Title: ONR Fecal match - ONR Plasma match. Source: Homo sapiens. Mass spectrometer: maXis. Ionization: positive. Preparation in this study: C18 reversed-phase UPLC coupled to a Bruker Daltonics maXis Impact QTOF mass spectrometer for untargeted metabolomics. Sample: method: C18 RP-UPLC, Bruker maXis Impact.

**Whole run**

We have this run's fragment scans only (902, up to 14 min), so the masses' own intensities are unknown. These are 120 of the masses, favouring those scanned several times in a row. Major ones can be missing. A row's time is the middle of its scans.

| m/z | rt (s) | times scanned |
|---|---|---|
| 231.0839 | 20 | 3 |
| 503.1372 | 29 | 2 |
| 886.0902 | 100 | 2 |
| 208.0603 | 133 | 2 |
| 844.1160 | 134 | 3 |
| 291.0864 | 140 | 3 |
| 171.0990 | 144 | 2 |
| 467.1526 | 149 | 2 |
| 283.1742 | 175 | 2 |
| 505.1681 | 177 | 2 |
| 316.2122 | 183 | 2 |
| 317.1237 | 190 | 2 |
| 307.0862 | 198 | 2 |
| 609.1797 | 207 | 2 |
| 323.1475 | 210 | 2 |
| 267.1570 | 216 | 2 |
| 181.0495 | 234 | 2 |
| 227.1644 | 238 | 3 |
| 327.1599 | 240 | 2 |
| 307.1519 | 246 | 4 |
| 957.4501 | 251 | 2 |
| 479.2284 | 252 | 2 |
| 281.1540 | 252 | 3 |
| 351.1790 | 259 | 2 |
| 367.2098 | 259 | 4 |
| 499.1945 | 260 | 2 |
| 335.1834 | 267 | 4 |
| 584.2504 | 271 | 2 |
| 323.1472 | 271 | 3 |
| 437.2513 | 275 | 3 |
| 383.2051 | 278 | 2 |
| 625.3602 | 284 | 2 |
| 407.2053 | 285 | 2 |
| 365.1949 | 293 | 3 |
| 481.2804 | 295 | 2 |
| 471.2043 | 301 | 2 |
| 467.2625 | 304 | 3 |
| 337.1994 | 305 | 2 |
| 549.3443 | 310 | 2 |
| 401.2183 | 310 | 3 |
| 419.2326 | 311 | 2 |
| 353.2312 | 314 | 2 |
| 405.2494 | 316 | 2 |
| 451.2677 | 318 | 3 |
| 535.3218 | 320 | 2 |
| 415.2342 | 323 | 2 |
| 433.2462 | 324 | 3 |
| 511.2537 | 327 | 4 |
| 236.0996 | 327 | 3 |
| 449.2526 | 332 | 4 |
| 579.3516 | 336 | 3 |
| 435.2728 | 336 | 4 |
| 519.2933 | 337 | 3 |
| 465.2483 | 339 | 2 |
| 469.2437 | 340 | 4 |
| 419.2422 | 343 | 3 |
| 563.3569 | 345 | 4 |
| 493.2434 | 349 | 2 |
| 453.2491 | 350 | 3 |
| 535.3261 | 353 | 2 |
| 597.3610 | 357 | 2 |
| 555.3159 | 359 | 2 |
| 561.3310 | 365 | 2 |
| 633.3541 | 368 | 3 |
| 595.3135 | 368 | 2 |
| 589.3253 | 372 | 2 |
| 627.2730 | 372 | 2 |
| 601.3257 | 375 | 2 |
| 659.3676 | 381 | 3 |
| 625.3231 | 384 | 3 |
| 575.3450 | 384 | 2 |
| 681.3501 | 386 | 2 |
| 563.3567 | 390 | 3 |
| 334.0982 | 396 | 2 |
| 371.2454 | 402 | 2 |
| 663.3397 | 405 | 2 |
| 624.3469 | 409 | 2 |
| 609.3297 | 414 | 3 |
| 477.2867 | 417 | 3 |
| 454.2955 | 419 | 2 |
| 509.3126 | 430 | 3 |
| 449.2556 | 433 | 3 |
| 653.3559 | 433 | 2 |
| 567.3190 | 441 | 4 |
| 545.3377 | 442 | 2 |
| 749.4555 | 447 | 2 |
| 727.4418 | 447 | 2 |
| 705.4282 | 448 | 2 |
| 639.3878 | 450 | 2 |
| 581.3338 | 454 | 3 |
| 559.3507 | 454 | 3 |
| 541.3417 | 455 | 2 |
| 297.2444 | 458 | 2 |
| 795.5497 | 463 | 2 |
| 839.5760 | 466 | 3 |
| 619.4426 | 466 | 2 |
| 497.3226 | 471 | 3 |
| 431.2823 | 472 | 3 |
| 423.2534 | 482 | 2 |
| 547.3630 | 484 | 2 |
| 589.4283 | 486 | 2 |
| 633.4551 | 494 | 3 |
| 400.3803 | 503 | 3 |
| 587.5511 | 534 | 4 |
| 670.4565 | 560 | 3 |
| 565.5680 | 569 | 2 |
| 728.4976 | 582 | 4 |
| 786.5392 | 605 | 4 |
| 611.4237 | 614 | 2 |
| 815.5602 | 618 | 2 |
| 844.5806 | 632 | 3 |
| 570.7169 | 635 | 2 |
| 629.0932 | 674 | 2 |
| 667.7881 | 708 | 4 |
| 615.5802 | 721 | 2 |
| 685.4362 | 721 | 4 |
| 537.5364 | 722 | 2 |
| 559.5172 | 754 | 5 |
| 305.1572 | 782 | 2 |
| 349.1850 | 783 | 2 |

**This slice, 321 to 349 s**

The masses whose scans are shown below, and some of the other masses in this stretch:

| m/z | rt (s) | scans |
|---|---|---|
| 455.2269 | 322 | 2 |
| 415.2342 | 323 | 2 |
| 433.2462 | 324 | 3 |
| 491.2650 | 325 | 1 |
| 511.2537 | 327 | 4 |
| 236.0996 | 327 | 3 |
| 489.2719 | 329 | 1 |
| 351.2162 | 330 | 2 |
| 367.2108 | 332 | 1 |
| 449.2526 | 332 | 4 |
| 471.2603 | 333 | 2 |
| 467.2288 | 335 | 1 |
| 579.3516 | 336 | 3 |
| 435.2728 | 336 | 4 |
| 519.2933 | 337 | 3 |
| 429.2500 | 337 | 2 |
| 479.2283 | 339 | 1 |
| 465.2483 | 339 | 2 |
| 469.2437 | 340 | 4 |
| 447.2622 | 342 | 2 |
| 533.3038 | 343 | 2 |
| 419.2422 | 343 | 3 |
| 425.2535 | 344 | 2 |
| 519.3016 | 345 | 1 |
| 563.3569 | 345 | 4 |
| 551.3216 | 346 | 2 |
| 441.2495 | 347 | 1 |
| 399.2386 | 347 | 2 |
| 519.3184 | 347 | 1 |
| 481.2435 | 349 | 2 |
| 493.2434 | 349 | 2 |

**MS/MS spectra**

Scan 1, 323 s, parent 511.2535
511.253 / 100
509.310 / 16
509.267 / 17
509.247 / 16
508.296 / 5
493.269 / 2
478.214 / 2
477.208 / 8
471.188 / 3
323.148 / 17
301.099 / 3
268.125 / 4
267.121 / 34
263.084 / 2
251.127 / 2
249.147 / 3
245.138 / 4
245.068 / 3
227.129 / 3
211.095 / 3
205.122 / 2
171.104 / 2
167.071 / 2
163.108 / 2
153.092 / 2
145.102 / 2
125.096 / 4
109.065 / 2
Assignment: Best ion formula, uncertain: C24H40NaO10+.
Peak assignments:
  109.065 = C7H9O+
  125.096 = C8H13O+
  145.102 = C11H13+
  163.108 = C9H16NaO+
  167.071 = C9H11O3+
  205.122 = C13H17O2+
  227.129 = C12H19O4+
  245.138 = C12H21O5+
  511.253 = C24H40NaO10+ precursor

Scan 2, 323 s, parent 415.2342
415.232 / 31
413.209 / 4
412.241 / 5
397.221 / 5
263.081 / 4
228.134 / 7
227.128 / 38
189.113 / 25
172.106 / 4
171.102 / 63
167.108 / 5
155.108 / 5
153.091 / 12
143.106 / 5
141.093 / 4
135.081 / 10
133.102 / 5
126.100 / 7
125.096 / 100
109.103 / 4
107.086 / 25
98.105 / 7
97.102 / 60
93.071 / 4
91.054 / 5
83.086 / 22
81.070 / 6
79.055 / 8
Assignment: Best ion formula, uncertain: C21H35O8+.
Peak assignments:
  79.055 = C6H7+
  81.070 = C6H9+
  83.086 = C6H11+
  91.054 = C7H7+
  93.071 = C7H9+
  97.102 = C7H13+
  107.086 = C8H11+
  125.096 = C8H13O+
  133.102 = C10H13+
  135.081 = C9H11O+
  143.106 = C8H15O2+
  153.091 = C9H13O2+
  155.108 = C9H15O2+
  167.108 = C10H15O2+
  171.102 = C9H15O3+
  189.113 = C9H17O4+
  227.128 = C12H19O4+
  397.221 = C21H33O7+
  415.232 = C21H35O8+ precursor

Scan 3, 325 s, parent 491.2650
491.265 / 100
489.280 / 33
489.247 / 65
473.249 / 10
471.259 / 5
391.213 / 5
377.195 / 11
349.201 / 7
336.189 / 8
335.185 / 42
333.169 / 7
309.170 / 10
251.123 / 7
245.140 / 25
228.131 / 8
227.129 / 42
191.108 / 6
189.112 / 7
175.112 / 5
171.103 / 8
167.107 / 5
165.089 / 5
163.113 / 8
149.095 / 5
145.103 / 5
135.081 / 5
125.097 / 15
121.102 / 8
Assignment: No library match. No formula scored well. Low-mass fragments fit 135.081 C9H11O+, 121.102 C9H13+.

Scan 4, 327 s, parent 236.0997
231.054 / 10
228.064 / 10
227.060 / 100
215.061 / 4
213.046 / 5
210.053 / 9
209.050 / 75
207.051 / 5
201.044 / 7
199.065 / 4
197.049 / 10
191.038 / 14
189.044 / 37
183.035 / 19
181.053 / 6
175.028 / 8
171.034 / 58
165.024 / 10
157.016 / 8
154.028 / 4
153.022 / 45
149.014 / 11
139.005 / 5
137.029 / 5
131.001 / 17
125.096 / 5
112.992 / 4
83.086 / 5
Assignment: Likely calcium adduct ion: CaC8H22NO2S+.

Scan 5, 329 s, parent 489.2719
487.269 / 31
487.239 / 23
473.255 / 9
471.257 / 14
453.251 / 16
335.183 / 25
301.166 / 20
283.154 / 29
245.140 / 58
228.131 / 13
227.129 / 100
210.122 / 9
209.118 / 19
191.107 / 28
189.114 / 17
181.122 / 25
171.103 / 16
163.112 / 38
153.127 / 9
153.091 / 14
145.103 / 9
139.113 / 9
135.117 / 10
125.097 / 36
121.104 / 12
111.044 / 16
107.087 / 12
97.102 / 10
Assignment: Best ion formula, uncertain: C24H41O10+.
Peak assignments:
  97.102 = C7H13+
  111.044 = C6H7O2+
  125.097 = C8H13O+
  135.117 = C10H15+
  153.091 = C9H13O2+
  153.127 = C10H17O+
  163.112 = C11H15O+
  171.103 = C9H15O3+
  181.122 = C11H17O2+
  191.107 = C12H15O2+
  209.118 = C12H17O3+
  227.129 = C12H19O4+
  245.140 = C12H21O5+
  283.154 = C15H23O5+
  301.166 = C15H25O6+
  453.251 = C24H37O8+
  471.257 = C24H39O9+

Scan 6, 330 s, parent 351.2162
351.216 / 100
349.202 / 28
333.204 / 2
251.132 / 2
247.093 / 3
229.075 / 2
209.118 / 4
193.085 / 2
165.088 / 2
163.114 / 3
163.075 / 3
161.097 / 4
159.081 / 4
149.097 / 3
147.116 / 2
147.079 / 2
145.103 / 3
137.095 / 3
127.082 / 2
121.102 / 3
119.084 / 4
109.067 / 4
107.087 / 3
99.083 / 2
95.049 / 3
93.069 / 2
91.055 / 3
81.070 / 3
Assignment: Likely formula C20H30O5 ([M+H]+, ion C20H31O5+).

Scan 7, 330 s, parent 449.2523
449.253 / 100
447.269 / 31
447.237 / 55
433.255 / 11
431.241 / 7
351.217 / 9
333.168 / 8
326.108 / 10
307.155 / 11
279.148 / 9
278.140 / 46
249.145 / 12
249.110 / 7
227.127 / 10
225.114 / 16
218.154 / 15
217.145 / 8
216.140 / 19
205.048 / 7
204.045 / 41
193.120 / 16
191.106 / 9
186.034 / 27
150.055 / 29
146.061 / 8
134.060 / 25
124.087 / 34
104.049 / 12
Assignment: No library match. No formula scored well. Losses from the precursor: H2O to 431.241. Low-mass fragments fit 104.049 C7H6N+.

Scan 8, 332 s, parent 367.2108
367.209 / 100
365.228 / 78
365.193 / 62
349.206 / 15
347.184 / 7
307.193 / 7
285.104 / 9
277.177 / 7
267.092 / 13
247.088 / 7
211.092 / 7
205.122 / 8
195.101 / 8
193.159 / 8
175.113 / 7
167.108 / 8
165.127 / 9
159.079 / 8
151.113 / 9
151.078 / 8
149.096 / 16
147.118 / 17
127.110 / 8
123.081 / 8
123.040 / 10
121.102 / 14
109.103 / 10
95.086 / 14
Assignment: Best ion formula, uncertain: C20H31O6+.

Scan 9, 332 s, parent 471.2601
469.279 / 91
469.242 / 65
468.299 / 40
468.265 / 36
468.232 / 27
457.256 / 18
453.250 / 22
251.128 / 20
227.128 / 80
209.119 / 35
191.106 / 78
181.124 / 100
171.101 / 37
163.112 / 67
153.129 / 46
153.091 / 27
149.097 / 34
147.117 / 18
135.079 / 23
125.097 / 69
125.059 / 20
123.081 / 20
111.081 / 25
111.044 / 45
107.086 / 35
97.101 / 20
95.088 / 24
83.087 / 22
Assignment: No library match. No formula scored well. Losses from the precursor: H2O to 453.250. Low-mass fragments fit 147.117 C11H15+, 107.086 C8H11+, 97.101 C7H13+.

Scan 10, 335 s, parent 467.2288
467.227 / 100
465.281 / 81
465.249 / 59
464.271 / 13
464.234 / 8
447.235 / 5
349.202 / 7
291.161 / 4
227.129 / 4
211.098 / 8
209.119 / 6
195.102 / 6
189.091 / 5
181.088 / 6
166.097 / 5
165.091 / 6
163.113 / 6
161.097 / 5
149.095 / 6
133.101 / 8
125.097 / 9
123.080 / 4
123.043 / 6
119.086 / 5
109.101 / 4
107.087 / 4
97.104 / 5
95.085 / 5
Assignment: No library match. No formula scored well. Low-mass fragments fit 133.101 C10H13+, 125.097 C8H13O+, 119.086 C9H11+, 109.101 C8H13+.

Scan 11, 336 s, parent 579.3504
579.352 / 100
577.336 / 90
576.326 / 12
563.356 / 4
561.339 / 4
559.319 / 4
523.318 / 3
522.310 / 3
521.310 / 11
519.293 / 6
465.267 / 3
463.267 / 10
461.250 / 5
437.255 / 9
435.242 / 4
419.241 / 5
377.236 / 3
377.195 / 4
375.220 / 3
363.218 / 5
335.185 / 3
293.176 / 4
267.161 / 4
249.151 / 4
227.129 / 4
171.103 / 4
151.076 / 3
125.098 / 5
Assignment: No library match. Tentative formulas, best first: C30H52NaO9+, score 0.18.

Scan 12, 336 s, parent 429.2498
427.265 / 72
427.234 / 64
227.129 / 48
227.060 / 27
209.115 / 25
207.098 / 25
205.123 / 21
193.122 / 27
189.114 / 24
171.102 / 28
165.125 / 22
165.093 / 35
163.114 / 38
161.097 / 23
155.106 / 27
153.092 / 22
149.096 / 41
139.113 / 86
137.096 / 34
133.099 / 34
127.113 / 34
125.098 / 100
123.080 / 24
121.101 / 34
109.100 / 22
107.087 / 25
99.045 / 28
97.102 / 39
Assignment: Best ion formula, uncertain: C22H37O8+. Another ion of the same compound would help confirm this.
Peak assignments:
  97.102 = C7H13+
  99.045 = C5H7O2+
  107.087 = C8H11+
  109.100 = C8H13+
  121.101 = C9H13+
  123.080 = C8H11O+
  137.096 = C9H13O+
  139.113 = C9H15O+
  149.096 = C10H13O+
  153.092 = C9H13O2+
  155.106 = C9H15O2+
  161.097 = C11H13O+
  171.102 = C9H15O3+
  193.122 = C12H17O2+
  205.123 = C13H17O2+
  227.129 = C12H19O4+

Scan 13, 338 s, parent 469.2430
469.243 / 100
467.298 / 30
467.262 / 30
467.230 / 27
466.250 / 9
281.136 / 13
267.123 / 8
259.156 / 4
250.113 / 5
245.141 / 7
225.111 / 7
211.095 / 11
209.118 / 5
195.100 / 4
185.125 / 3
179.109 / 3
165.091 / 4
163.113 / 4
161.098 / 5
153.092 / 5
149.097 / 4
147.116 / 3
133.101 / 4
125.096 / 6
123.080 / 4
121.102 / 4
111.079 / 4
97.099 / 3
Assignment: The ion is C22H38NaO9+.

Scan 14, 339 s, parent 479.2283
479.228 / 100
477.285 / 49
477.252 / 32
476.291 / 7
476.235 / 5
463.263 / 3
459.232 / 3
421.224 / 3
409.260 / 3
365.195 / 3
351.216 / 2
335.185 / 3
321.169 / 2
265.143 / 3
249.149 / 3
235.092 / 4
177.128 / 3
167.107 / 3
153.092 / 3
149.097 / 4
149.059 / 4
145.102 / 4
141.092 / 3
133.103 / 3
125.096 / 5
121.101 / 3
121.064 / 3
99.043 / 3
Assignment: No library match. No formula scored well. Low-mass fragments fit 145.102 C11H13+, 141.092 C8H13O2+, 121.101 C9H13+.

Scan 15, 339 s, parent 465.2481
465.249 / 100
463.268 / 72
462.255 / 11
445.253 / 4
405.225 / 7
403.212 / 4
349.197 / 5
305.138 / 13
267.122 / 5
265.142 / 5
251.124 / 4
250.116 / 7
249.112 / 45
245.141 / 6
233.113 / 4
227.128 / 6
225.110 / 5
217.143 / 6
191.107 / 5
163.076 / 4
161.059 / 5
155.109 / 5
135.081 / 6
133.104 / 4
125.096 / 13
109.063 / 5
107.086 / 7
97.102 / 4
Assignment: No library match. No formula scored well. Low-mass fragments fit 107.086 C8H11+, 97.102 C7H13+.

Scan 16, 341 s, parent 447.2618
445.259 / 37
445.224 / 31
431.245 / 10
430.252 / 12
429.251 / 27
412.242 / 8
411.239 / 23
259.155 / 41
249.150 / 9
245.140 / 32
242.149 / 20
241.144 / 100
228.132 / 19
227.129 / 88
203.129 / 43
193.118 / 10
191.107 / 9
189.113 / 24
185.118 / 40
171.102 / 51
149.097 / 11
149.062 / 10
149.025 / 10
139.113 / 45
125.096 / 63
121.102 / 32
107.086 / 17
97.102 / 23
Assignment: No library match. Tentative formulas, best first: C22H39O9+, score 0.34. Losses from the precursor: H2O to 429.251, 2 H2O to 411.239. Low-mass fragments fit 149.097 C10H13O+, 121.102 C9H13+, 107.086 C8H11+, 97.102 C7H13+.

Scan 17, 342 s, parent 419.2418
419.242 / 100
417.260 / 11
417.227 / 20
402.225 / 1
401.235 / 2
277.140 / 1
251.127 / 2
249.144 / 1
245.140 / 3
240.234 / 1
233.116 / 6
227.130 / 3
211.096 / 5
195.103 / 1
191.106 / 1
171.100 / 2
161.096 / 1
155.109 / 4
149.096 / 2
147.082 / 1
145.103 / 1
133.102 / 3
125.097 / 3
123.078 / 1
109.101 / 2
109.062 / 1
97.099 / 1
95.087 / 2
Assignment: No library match. No formula scored well. Low-mass fragments fit 133.102 C10H13+, 125.097 C8H13O+, 109.101 C8H13+, 95.087 C7H11+.

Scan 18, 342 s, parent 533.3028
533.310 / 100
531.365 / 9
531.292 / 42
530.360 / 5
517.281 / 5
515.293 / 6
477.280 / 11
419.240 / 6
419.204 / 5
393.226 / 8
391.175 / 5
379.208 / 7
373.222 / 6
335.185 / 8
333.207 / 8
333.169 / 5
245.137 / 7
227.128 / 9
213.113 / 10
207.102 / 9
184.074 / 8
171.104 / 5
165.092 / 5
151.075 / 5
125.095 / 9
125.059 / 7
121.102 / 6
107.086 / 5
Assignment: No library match. No formula scored well. Losses from the precursor: H2O to 515.293. Low-mass fragments fit 121.102 C9H13+, 107.086 C8H11+.

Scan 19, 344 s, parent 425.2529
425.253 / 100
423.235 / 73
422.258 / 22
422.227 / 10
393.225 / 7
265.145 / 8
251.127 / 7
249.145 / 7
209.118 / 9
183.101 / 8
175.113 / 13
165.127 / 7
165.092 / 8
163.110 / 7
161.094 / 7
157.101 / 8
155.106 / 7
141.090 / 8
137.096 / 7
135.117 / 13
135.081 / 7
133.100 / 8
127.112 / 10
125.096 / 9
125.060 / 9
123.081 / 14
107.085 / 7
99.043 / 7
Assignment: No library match. No formula scored well. Low-mass fragments fit 157.101 C12H13+, 135.117 C10H15+, 135.081 C9H11O+, 107.085 C8H11+.

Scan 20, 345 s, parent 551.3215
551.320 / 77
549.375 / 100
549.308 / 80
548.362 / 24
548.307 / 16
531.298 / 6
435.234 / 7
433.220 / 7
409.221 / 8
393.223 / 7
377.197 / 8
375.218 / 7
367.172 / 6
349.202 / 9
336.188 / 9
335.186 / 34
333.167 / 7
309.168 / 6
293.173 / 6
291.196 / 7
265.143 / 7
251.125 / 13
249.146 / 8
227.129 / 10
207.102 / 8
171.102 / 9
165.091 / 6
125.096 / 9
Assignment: Best ion formula, uncertain: C28H48NaO9+.

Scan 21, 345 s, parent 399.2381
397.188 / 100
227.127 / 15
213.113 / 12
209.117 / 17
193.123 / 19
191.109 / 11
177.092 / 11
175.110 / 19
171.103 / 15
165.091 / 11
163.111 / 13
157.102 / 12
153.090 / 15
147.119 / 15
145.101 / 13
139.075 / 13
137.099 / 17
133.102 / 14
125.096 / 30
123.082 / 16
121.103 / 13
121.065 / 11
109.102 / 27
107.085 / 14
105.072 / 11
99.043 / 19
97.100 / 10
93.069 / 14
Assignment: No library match. No formula scored well. Low-mass fragments fit 157.102 C12H13+, 145.101 C11H13+, 133.102 C10H13+, 109.102 C8H13+, 97.100 C7H13+.

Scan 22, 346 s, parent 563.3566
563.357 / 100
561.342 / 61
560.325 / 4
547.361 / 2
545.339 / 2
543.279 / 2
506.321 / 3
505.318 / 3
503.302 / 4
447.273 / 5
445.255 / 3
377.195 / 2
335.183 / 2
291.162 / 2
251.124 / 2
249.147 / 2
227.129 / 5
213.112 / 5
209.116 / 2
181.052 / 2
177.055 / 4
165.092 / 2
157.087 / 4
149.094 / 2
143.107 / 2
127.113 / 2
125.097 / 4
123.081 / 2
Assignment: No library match. Tentative formulas, best first: C32H51O8+, score 0.49.

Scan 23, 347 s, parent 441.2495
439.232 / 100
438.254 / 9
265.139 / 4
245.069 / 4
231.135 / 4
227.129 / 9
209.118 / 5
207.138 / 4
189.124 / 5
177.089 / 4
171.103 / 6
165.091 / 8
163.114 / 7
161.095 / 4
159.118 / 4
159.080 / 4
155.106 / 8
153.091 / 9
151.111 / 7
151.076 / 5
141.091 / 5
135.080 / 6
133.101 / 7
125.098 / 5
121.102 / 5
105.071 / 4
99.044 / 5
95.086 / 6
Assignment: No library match. Tentative formulas, best first: C24H33N4O4+, score 0.13. Low-mass fragments fit 133.101 C10H13+, 95.086 C7H11+.

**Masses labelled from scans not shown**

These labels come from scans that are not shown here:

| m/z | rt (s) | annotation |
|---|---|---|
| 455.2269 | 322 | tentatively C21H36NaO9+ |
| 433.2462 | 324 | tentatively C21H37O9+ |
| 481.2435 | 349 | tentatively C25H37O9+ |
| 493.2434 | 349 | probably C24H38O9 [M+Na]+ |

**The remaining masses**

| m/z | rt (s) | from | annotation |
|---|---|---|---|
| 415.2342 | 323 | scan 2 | tentatively C21H35O8+ |
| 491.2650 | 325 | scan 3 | unknown |
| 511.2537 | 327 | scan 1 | tentatively C24H40NaO10+ |
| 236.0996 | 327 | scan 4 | probably a calcium adduct ion |
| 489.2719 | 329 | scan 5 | tentatively C24H41O10+ |
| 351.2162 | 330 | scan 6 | probably C20H30O5 [M+H]+ |
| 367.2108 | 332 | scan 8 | tentatively C20H31O6+ |
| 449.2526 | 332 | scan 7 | unknown |
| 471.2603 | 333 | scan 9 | unknown |
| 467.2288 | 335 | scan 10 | unknown |
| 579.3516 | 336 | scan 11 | unknown |
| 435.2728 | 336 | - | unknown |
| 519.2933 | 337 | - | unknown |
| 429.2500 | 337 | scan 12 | tentatively C22H37O8+ |
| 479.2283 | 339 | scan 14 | unknown |
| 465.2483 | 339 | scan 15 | unknown |
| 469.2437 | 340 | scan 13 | probably C22H38NaO9+ |
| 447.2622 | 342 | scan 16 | unknown |
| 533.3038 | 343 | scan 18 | unknown |
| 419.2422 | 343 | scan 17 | unknown |
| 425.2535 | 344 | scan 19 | unknown |
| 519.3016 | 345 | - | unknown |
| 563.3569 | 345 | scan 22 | unknown |
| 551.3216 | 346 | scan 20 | tentatively C28H48NaO9+ |
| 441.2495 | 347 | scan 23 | unknown |
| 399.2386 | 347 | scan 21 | unknown |
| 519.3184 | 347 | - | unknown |